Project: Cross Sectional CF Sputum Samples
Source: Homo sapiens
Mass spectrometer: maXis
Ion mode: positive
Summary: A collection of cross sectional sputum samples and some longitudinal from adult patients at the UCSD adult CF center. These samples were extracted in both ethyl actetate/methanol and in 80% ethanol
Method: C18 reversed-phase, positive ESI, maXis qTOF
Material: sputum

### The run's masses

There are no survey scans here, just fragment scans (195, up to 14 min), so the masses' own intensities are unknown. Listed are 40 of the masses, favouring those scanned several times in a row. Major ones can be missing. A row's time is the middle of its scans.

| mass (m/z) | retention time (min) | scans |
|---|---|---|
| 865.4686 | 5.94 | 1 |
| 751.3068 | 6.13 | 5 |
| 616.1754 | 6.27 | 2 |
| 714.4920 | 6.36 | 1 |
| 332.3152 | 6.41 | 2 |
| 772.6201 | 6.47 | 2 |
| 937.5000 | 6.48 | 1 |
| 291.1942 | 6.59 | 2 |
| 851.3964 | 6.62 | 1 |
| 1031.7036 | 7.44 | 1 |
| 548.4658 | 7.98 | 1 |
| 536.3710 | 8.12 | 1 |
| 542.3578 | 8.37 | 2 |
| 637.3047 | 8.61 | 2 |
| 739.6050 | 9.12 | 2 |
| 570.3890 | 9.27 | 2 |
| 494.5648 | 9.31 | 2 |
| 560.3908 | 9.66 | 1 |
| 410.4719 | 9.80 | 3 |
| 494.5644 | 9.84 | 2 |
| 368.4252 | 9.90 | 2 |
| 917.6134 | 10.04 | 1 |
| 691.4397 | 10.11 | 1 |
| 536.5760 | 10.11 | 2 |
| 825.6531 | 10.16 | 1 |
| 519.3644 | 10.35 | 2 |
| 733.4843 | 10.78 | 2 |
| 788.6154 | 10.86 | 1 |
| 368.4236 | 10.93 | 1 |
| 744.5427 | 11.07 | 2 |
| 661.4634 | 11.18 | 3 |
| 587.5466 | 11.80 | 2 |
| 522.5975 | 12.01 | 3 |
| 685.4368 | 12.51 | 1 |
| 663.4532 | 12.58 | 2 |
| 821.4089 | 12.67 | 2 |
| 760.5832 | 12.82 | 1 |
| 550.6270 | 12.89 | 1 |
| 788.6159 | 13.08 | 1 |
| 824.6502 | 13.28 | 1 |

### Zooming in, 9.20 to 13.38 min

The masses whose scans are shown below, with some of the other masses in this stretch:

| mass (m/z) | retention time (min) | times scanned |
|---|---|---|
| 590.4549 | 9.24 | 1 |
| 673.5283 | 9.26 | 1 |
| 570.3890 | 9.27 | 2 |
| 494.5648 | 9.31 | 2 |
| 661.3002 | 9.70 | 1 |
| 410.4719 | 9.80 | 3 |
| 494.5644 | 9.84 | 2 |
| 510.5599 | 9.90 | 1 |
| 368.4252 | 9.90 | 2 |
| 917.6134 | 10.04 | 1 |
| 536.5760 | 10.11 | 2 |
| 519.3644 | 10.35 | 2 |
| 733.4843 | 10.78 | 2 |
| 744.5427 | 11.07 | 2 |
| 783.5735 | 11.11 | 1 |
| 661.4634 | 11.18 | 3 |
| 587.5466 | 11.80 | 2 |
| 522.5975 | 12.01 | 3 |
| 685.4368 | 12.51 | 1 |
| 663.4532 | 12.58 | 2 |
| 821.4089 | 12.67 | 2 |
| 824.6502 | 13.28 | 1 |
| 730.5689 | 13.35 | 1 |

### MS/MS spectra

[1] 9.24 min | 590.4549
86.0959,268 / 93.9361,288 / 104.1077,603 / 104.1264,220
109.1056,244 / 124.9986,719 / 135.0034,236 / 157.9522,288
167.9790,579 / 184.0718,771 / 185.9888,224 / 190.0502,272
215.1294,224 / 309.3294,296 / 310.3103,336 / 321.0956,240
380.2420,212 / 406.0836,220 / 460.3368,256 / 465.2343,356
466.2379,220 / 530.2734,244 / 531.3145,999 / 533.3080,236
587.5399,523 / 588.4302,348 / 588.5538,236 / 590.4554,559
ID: Best ion formula, uncertain: C32H65NO6P+. Some main peaks are unassigned, so the spectrum may be mixed.

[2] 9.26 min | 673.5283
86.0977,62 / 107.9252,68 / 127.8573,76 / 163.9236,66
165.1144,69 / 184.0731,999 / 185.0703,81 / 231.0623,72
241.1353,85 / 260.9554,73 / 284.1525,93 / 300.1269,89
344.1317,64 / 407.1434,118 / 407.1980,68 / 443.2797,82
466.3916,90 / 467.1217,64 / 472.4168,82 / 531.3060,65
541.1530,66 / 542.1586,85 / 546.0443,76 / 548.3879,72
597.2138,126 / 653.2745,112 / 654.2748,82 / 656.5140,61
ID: Fragments are those of a sphingomyelin. Mass fits SM 32:2;O2, C37H73N2O6P, as [M+H]+.
Assigned peaks:
- m/z 184.0731 C5H15NO4P+
- m/z 185.0703 C11H9N2O+

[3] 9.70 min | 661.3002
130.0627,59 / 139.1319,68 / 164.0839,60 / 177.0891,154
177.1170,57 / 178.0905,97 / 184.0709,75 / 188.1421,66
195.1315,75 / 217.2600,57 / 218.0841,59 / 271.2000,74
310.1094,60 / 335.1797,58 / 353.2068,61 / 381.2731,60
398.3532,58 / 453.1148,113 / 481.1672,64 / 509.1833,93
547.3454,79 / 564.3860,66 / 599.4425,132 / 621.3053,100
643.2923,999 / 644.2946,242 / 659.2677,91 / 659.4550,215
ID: Formula only (level 4): C36H44ClF3N2O4, [M+H]+.
Assigned peaks:
- m/z 164.0839 C7H15ClNO+
- m/z 177.0891 C9H12F3+
- m/z 184.0709 C7H13ClF2N+
- m/z 188.1421 C13H18N+
- m/z 453.1148 C25H21ClFNO4+•
- m/z 509.1833 C26H29ClF3N2O3+
- m/z 547.3454 C35H45F2N2O+
- m/z 643.2923 C36H43ClF3N2O3+ loss of H2O

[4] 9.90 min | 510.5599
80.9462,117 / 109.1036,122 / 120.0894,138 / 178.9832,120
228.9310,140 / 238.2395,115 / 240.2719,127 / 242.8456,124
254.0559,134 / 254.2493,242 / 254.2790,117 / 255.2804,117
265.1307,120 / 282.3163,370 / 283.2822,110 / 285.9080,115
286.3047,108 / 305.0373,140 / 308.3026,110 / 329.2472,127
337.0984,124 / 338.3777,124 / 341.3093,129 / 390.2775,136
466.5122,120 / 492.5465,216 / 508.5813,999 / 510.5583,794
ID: Best ion formula, uncertain: C34H72NO+. Some main peaks are unassigned, so the spectrum may be mixed.

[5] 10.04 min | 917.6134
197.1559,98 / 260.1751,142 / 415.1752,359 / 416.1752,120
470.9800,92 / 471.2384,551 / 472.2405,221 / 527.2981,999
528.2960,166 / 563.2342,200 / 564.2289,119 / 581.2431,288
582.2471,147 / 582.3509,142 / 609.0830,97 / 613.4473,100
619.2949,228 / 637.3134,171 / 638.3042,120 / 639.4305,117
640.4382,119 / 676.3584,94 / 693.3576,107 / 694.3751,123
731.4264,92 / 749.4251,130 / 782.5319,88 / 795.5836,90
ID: Best ion formula, uncertain: C56H85O10+. Estimated probability 0.50.
Possible structures for C56H84O10 [M+H]+ (probability):
- CC(C)(C)c1cc(CCC(=O)OCC(CO)(COC(=O)CCc2cc(C(C)(C)C)c(O)c(C(C)(C)C)c2)COC(=O)CCc2cc(C(C)(C)C)c(O)c(C(C)(C)C)c2)cc(C(C)(C)C)c1O 18%
- something else 82%
Assigned peaks:
- m/z 260.1751 C17H24O2+•
- m/z 415.1752 C23H27O7+
- m/z 416.1752 C30H24O2+•
- m/z 471.2384 C27H35O7+
- m/z 527.2981 C31H43O7+
- m/z 528.2960 C27H44O10+•
- m/z 582.2471 C32H38O10+•
- m/z 582.3509 C35H50O7+•
- m/z 613.4473 C38H61O6+
- m/z 638.3042 C36H46O10+•
- m/z 694.3751 C40H54O10+•
- m/z 749.4251 C44H61O10+

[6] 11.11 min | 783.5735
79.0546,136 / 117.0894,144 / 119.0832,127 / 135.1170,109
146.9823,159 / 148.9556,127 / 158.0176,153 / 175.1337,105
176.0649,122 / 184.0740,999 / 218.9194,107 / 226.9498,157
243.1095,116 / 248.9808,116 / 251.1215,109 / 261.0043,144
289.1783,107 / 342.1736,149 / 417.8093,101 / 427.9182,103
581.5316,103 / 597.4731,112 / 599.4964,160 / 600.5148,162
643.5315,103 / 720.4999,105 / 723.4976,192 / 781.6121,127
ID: Low-mass fragments fit 135.1170 C10H15+, 79.0546 C6H7+.

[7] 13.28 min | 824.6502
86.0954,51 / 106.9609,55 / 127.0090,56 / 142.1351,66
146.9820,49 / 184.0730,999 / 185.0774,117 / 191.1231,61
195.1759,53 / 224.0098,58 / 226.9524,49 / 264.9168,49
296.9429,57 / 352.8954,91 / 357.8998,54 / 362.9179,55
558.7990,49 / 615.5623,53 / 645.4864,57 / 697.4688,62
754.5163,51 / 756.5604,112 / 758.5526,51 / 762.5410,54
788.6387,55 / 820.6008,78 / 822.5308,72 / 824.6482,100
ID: Probably PC O-40:4, C48H90NO7P, as [M+H]+. Estimated probability 0.74.
Assigned peaks:
- m/z 86.0954 C5H12N+
- m/z 184.0730 C5H15NO4P+
- m/z 224.0098 C9H7NO4P+
- m/z 645.4864 C36H70O7P+
- m/z 824.6482 C48H91NO7P+ (precursor)

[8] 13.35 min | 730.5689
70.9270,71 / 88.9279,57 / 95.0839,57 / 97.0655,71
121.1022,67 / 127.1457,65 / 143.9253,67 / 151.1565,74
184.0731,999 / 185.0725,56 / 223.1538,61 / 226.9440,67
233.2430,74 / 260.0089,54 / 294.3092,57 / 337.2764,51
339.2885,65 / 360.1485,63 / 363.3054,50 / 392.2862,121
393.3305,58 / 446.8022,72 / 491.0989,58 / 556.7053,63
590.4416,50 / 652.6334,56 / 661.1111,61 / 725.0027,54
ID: Best ion formula, uncertain: C41H81NO7P+.
Assigned peaks:
- m/z 97.0655 C6H9O+
- m/z 121.1022 C9H13+
- m/z 184.0731 C5H15NO4P+
- m/z 339.2885 C21H39O3+
- m/z 363.3054 C27H39+

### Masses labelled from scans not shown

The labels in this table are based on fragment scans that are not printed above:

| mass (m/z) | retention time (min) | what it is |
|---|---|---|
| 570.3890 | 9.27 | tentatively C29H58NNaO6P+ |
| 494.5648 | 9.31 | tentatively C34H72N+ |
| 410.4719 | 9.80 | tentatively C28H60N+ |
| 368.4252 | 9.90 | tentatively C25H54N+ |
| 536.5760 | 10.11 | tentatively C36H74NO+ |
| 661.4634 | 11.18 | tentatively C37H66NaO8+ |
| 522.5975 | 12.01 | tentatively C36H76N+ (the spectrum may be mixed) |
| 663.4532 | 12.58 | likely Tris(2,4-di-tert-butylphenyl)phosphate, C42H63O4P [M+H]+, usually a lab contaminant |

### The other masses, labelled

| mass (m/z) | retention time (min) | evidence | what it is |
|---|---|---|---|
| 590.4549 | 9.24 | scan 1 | tentatively C32H65NO6P+ (the spectrum may be mixed) |
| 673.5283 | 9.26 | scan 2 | SM 32:2;O2, C37H73N2O6P [M+H]+ |
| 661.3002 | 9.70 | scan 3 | probably C36H44ClF3N2O4 [M+H]+ |
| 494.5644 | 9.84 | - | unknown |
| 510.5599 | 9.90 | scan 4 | tentatively C34H72NO+ (the spectrum may be mixed) |
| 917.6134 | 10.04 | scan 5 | tentatively C56H85O10+ |
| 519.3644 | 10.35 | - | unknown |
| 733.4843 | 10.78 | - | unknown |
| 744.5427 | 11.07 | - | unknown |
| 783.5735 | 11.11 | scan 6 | unknown |
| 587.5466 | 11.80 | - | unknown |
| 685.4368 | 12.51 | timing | probably [M+Na]+ of the molecule that gives 663.4532 (likely Tris(2,4-di-tert-butylphenyl)phosphate), usually a lab contaminant |
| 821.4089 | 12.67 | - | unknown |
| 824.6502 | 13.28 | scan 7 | likely PC O-40:4, C48H90NO7P [M+H]+ |
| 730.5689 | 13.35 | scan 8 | tentatively C41H81NO7P+ |

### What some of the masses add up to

- At 12.58 min, 2 masses probably come from one molecule, likely Tris(2,4-di-tert-butylphenyl)phosphate (C42H63O4P), usually a lab contaminant: 663.4532 [M+H]+ and 685.4368 [M+Na]+.